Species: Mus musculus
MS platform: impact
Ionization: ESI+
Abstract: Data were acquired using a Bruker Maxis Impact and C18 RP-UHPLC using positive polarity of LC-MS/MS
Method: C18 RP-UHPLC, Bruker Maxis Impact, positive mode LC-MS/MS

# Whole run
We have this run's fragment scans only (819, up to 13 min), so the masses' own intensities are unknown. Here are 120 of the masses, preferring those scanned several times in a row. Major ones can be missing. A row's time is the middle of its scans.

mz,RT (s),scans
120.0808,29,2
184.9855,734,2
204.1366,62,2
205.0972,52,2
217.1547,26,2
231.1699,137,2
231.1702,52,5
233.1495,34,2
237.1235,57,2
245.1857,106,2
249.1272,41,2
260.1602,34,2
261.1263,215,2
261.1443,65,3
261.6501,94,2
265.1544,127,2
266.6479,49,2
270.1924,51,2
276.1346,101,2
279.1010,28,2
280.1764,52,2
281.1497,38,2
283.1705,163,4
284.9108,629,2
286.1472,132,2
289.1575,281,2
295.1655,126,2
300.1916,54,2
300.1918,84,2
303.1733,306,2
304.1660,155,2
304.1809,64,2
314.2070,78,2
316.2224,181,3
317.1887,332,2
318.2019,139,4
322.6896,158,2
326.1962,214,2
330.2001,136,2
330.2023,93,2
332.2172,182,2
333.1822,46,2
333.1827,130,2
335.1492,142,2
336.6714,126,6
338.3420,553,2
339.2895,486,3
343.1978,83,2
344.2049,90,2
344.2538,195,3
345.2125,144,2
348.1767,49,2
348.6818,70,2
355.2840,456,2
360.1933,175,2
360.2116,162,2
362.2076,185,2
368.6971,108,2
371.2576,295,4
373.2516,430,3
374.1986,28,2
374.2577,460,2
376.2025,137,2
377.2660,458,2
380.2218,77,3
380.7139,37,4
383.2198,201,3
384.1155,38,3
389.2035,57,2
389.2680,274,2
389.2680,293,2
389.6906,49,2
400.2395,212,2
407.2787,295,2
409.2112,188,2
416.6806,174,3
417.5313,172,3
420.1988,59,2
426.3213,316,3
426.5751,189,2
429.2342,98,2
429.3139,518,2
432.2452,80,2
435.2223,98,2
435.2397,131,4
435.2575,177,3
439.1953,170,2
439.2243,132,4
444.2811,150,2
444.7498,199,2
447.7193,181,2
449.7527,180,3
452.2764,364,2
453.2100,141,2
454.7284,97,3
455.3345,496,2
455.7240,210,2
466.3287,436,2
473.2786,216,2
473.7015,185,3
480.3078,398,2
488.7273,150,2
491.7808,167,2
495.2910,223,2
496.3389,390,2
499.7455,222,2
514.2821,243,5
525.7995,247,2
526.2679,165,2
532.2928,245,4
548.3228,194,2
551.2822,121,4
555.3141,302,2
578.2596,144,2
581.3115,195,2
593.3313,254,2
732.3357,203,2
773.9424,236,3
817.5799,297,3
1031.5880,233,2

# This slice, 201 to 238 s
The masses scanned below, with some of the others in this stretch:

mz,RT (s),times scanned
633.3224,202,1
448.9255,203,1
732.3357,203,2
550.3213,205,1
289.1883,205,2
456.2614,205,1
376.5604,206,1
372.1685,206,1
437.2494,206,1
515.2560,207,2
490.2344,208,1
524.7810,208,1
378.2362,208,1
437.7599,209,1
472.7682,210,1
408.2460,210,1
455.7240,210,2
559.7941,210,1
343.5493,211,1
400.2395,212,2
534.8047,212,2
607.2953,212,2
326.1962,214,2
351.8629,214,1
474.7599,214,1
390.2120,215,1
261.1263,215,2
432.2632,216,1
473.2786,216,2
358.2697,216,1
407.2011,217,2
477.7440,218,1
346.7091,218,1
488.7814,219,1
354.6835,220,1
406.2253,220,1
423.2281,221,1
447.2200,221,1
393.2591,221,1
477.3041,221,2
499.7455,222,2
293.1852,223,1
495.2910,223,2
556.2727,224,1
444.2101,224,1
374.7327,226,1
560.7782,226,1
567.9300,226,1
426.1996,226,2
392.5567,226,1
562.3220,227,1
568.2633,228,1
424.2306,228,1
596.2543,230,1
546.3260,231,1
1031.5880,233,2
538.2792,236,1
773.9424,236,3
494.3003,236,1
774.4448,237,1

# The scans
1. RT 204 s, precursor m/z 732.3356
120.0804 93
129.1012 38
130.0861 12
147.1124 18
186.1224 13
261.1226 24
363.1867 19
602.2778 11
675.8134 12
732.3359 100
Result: Low-mass fragments fit 130.0861 C6H12NO2+.

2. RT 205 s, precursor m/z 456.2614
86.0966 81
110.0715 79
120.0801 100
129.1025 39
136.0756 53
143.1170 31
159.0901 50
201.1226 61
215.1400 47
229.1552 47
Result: Formula candidates: C27H35N3NaO2+ 0.09. Low-mass fragments fit 136.0756 C8H10NO+, 86.0966 C5H12N+.

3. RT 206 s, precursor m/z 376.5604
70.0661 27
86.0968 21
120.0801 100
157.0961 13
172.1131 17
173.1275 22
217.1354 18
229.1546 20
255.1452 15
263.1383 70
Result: Low-mass fragments fit 86.0968 C5H12N+.

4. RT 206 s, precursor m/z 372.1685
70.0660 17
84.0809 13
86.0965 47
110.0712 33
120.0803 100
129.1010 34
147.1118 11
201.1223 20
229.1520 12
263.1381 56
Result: Low-mass fragments fit 86.0965 C5H12N+, 84.0809 C5H10N+.

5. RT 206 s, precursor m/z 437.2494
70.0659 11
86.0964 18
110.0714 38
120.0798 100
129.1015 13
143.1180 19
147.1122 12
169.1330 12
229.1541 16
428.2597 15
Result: Low-mass fragments fit 143.1180 C7H15N2O+, 86.0964 C5H12N+.

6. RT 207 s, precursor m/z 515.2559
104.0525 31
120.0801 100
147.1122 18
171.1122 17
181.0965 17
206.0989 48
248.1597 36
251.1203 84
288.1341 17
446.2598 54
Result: Formula candidates: C28H39N2O5S+ 0.23.

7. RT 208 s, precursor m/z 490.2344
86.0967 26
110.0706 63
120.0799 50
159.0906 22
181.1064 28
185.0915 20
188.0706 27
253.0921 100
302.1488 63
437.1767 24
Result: Low-mass fragments fit 159.0906 C10H11N2+, 110.0706 C5H8N3+, 86.0967 C5H12N+.

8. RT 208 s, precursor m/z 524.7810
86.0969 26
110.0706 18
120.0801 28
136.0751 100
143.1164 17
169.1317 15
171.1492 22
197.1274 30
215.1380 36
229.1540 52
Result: Low-mass fragments fit 171.1492 C9H19N2O+, 110.0706 C5H8N3+, 86.0969 C5H12N+.

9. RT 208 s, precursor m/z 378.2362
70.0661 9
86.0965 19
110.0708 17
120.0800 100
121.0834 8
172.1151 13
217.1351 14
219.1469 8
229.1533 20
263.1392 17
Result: Ion C20H32N3O4+, likely [M+H]+ of C20H31N3O4; structure open.
Possible structures for C20H31N3O4 [M+H]+ (probability):
- Phe-Val-Ile, CCC(C)C(NC(=O)C(NC(=O)C(N)Cc1ccccc1)C(C)C)C(=O)O, p=0.05
- Phe-Leu-Val, CC(C)CC(NC(=O)C(N)Cc1ccccc1)C(=O)NC(C(=O)O)C(C)C, p=0.05
- Phe-Ile-Val, CCC(C)C(NC(=O)C(N)Cc1ccccc1)C(=O)NC(C(=O)O)C(C)C, p=0.04
- something else, p=0.86
Fragment ions:
- 86.0965: C5H12N+
- 110.0708: C5H8N3+
- 229.1533: C11H21N2O3+ (C9H11NO lost)
- 263.1392: C14H19N2O3+ (C6H13NO lost)

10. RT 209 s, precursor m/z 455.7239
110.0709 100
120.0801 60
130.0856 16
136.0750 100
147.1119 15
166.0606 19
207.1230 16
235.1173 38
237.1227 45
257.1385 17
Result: Low-mass fragments fit 110.0709 C5H8N3+.

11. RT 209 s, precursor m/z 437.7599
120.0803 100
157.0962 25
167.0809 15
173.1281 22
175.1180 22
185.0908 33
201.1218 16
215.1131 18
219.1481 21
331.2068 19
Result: Low-mass fragments fit 173.1281 C8H17N2O2+.

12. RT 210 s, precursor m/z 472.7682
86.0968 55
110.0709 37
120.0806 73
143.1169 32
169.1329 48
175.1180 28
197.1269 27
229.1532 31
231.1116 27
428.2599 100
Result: Low-mass fragments fit 110.0709 C5H8N3+, 86.0968 C5H12N+.

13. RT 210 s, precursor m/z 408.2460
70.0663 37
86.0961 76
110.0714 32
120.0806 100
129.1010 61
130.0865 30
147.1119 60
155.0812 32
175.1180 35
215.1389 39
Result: Low-mass fragments fit 155.0812 C7H11N2O2+, 130.0865 C6H12NO2+, 86.0961 C5H12N+.

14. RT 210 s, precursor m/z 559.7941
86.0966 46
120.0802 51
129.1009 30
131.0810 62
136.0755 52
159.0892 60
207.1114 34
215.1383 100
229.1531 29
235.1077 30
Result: Low-mass fragments fit 136.0755 C8H10NO+, 131.0810 C5H11N2O2+, 86.0966 C5H12N+.

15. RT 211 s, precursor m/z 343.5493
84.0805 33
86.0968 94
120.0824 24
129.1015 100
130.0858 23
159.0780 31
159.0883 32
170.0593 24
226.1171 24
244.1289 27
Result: Low-mass fragments fit 130.0858 C6H12NO2+, 86.0968 C5H12N+, 84.0805 C5H10N+.

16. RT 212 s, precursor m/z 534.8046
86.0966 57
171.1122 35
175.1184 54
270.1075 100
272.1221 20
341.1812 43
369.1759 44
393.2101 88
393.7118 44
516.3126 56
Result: Low-mass fragments fit 86.0966 C5H12N+.

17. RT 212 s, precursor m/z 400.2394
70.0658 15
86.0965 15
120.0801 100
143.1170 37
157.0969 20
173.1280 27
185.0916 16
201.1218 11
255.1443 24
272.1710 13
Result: Low-mass fragments fit 173.1280 C8H17N2O2+, 157.0969 C7H13N2O2+, 86.0965 C5H12N+.

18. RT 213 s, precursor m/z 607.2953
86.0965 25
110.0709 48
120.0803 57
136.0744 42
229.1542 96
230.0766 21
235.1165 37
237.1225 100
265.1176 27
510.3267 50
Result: Low-mass fragments fit 110.0709 C5H8N3+, 86.0965 C5H12N+.

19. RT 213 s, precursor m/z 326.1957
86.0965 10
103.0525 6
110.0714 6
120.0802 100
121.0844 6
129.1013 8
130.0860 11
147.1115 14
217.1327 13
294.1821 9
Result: Low-mass fragments fit 130.0860 C6H12NO2+, 86.0965 C5H12N+.

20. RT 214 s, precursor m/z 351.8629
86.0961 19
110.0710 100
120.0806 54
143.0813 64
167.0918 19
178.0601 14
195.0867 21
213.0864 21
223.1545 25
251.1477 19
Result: Low-mass fragments fit 143.0813 C6H11N2O2+, 110.0710 C5H8N3+, 86.0961 C5H12N+.

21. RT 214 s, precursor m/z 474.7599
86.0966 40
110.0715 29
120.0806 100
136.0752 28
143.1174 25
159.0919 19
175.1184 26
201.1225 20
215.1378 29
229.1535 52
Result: Low-mass fragments fit 86.0966 C5H12N+.

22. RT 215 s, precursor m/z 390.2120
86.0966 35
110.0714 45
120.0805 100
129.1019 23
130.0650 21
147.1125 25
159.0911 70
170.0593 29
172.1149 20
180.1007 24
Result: Low-mass fragments fit 159.0911 C10H11N2+, 130.0650 C9H8N+, 86.0966 C5H12N+.

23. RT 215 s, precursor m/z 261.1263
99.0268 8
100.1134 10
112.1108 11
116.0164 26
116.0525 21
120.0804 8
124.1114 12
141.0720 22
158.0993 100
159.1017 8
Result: [M+H]+ of C11H20N2O3S; probably 2-[(2-pentyl-1,3-thiazolidine-4-carbonyl)amino]acetic acid, CCCCCC1NC(C(=O)NCC(=O)O)CS1 or a near isomer. Class: Carboxylic acids and derivatives.
Fragment ions:
- 99.0268: C5H7S+ (C6H14N2O3 lost)
- 116.0164: C4H6NOS+ (C7H15NO2 lost)
- 116.0525: C5H10NS+ (C6H11NO3 lost)
- 124.1114: C8H14N+ (C3H7NO3S lost)
- 141.0720: C8H13S+ (C3H8N2O3 lost)
- 158.0993: C8H16NS+ (C3H5NO3 lost)

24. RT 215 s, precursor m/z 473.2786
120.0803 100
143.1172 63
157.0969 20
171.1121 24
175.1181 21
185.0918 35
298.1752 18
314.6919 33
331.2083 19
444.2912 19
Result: Ion C22H41N4O5S+, likely [M+H]+ of C22H40N4O5S; structure open. This scan alone may not settle the call.
Fragment ions:
- 143.1172: C7H15N2O+
- 157.0969: C7H13N2O2+
- 171.1121: C8H15N2O2+
- 175.1181: C6H15N4O2+
- 185.0918: C8H13N2O3+
- 298.1752: C14H24N3O4+ (C8H17NOS lost)

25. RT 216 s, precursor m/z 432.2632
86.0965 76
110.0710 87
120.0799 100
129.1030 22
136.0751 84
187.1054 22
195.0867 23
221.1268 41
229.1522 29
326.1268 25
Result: Low-mass fragments fit 110.0710 C5H8N3+, 86.0965 C5H12N+.

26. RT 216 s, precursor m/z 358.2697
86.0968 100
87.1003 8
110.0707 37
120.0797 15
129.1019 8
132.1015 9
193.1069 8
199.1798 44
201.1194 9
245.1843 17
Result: Ion C18H36N3O4+, likely [M+H]+ of C18H35N3O4; structure open.
Fragment ions:
- 86.0968: C5H12N+
- 110.0707: C5H8N3+
- 132.1015: C6H14NO2+
- 199.1798: C11H23N2O+ (C7H13NO3 lost)
- 245.1843: C12H25N2O3+ (C6H11NO lost)

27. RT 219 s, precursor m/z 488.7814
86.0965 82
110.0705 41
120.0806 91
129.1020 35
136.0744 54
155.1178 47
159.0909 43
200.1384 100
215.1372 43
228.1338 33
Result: Low-mass fragments fit 159.0909 C10H11N2+, 155.1178 C8H15N2O+, 110.0705 C5H8N3+, 86.0965 C5H12N+.

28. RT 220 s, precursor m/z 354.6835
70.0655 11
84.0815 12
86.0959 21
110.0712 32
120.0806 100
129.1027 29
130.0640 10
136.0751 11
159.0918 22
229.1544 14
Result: Low-mass fragments fit 130.0640 C9H8N+, 86.0959 C5H12N+, 70.0655 C4H8N+.

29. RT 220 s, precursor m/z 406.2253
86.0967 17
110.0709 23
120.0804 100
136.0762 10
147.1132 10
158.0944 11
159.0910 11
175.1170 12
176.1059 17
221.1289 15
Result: Low-mass fragments fit 159.0910 C10H11N2+, 110.0709 C5H8N3+, 86.0967 C5H12N+.

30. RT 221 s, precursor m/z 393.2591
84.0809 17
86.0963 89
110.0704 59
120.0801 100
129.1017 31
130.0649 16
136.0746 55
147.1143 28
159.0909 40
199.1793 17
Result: Low-mass fragments fit 159.0909 C10H11N2+, 130.0649 C9H8N+, 110.0704 C5H8N3+, 86.0963 C5H12N+, 84.0809 C5H10N+.

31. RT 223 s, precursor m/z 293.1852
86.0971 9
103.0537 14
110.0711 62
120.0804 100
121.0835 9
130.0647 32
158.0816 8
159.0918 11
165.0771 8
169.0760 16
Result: Ion C16H25N2O3+, likely [M+H]+ of C16H24N2O3; structure open.
Possible structures for C16H24N2O3 [M+H]+ (probability):
- COC(=O)C(CC(C)C)NC(=O)C(N)Cc1ccccc1, p=0.40
- COC(=O)C(Cc1ccccc1)NC(=O)C(N)CC(C)C, p=0.06
- something else, p=0.54
Fragment ions:
- 86.0971: C5H12N+
- 103.0537: C8H7+ (C8H18N2O3 lost)
- 130.0647: C9H8N+ (C7H17NO3 lost)
- 158.0816: C7H12NO3+ (C9H13N lost)
- 159.0918: C10H11N2+ (C6H14O3 lost)

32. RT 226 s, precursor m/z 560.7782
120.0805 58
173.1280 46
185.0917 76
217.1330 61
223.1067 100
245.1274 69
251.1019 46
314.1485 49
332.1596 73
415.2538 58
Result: Low-mass fragments fit 173.1280 C8H17N2O2+.

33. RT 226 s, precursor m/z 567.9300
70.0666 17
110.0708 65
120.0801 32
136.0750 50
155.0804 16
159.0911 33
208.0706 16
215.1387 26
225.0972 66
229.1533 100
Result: Low-mass fragments fit 159.0911 C10H11N2+, 110.0708 C5H8N3+.

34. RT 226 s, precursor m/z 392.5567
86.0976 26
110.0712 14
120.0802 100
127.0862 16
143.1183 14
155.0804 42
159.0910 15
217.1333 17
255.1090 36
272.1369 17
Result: Low-mass fragments fit 159.0910 C10H11N2+, 143.1183 C7H15N2O+, 127.0862 C6H11N2O+.

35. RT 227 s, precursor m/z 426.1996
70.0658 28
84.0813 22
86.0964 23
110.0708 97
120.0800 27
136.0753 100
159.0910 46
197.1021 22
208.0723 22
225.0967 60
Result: Low-mass fragments fit 159.0910 C10H11N2+, 136.0753 C8H10NO+, 110.0708 C5H8N3+, 86.0964 C5H12N+, 84.0813 C5H10N+.

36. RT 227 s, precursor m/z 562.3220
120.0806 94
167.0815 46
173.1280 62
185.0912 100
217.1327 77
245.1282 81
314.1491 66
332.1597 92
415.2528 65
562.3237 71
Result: Ion C28H44N5O7+, likely [M+H]+ of C28H43N5O7; structure open.
Possible structures for C28H43N5O7 [M+H]+ (probability):
- CCC(C)C(NC(=O)C(CO)NC(=O)C1CCCN1C(=O)C(N)Cc1ccccc1)C(=O)NC(C(=O)O)C(C)C (in silico), p=0.07
- CC(C)CC(NC(=O)C(CO)NC(=O)C1CCCN1C(=O)C(N)Cc1ccccc1)C(=O)NC(C(=O)O)C(C)C (in silico), p=0.05
- something else, p=0.88
Fragment ions:
- 167.0815: C8H11N2O2+
- 173.1280: C8H17N2O2+
- 185.0912: C8H13N2O3+
- 217.1327: C13H17N2O+
- 245.1282: C14H17N2O2+
- 314.1491: C17H20N3O3+
- 332.1597: C17H22N3O4+
- 415.2528: C19H35N4O6+ (C9H9NO lost)
- 562.3237: C28H44N5O7+ precursor

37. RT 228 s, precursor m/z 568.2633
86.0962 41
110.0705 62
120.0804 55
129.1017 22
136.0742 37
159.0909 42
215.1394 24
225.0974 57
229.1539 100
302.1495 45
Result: Ion formula probably C25H38N5O10+. The call may need more than this one scan.
Fragment ions:
- 86.0962: C5H12N+
- 110.0705: C5H8N3+
- 136.0742: C6H8N4+•
- 159.0909: C10H11N2+
- 215.1394: C10H19N2O3+
- 225.0974: C9H13N4O3+
- 229.1539: C11H21N2O3+
- 302.1495: C16H20N3O3+

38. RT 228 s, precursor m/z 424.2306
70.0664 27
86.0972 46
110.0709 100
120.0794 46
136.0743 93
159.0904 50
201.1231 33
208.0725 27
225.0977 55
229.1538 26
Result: Low-mass fragments fit 110.0709 C5H8N3+.

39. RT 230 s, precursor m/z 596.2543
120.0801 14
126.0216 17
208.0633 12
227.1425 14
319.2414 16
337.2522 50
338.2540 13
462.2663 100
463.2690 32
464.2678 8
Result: [M+H]+ of C26H45NO10S2; a weak lead is 3-Sulfocholyltaurine, CC(CCC(=O)NCCS(=O)(=O)O)C1CCC2C3C(O)CC4CC(OS(=O)(=O)O)CCC4(C)C3CC(O)C12C or something close to it. Class: Steroids and steroid derivatives.
Possible structures for C26H45NO10S2 [M+H]+ (probability):
- 3-Sulfocholyltaurine, CC(CCC(=O)NCCS(=O)(=O)O)C1CCC2C3C(O)CC4CC(OS(=O)(=O)O)CCC4(C)C3CC(O)C12C, p=0.40
- CC(CCC(=O)NCCS(=O)(=O)O)C1CCC2C3C(OS(=O)(=O)O)CC4CC(O)CCC4(C)C3CC(O)C12C, p=0.13
- CC(CCC(=O)NCCS(=O)(=O)O)C1CCC2C3C(OS(=O)(=O)O)C(O)C4CC(O)CCC4(C)C3CCC12C, p=0.06
- something else, p=0.41
Fragment ions:
- 126.0216: C2H8NO3S+
- 208.0633: C7H14NO4S+
- 227.1425: C16H19O+
- 319.2414: C24H31+
- 337.2522: C24H33O+
- 462.2663: C22H40NO9+ (C4H6OS2 lost)

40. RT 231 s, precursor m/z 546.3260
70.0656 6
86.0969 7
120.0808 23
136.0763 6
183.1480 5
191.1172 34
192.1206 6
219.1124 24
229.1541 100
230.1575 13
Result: Ion formula probably C28H44N5O6+. Class: Polypeptides.
Fragment ions:
- 70.0656: C4H8N+
- 86.0969: C5H12N+
- 136.0763: C8H10NO+
- 183.1480: C10H19N2O+
- 191.1172: C11H15N2O+
- 219.1124: C12H15N2O2+
- 229.1541: C11H21N2O3+

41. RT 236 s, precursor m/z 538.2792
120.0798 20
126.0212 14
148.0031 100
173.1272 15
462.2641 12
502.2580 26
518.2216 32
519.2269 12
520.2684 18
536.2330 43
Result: Ion C26H45NNaO7S+, likely [M+Na]+ of C26H45NO7S; structure open.
Fragment ions:
- 126.0212: C2H8NO3S+
- 520.2684: C26H43NNaO6S+ (H2O lost)

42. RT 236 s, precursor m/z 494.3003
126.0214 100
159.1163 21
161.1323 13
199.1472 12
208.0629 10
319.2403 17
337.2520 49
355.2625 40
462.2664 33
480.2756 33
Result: Formula candidates: C29H40N3O4+ 0.16. Low-mass fragments fit 161.1323 C12H17+, 159.1163 C12H15+.

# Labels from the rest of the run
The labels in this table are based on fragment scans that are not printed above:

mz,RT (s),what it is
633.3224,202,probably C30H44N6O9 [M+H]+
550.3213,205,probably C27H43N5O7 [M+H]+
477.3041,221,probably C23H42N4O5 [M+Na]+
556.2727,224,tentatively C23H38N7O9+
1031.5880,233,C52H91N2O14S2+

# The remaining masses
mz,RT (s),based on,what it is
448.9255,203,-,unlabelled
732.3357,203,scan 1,unlabelled
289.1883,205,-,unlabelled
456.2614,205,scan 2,unlabelled
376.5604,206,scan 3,unlabelled
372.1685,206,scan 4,unlabelled
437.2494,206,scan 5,unlabelled
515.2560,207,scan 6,unlabelled
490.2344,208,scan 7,unlabelled
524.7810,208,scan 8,unlabelled
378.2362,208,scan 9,probably C20H31N3O4 [M+H]+
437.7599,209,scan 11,unlabelled
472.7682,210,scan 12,unlabelled
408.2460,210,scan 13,unlabelled
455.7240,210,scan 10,unlabelled
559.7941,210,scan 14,unlabelled
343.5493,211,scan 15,unlabelled
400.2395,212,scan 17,unlabelled
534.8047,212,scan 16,unlabelled
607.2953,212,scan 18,unlabelled
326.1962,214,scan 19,unlabelled
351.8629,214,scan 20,unlabelled
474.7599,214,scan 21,unlabelled
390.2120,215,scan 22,unlabelled
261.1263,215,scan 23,"likely 2-[(2-pentyl-1,3-thiazolidine-4-carbonyl)amino]acetic acid or an isomer, C11H20N2O3S [M+H]+"
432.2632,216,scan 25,unlabelled
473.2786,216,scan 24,probably C22H40N4O5S [M+H]+
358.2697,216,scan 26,probably C18H35N3O4 [M+H]+
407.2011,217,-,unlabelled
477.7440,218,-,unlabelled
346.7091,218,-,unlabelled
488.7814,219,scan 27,unlabelled
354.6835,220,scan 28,unlabelled
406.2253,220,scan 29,unlabelled
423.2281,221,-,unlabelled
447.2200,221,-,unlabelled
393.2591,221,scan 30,unlabelled
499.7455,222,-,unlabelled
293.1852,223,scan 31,probably C16H24N2O3 [M+H]+
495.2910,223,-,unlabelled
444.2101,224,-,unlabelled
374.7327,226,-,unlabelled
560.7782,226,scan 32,unlabelled
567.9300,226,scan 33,unlabelled
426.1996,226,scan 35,unlabelled
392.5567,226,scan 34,unlabelled
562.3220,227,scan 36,probably C28H43N5O7 [M+H]+
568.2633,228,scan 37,tentatively C25H38N5O10+
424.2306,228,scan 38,unlabelled
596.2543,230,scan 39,"tentatively 3-Sulfocholyltaurine or an isomer, C26H45NO10S2 [M+H]+"
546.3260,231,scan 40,tentatively C28H44N5O6+
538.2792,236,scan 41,probably C26H45NO7S [M+Na]+
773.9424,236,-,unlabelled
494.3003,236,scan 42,unlabelled
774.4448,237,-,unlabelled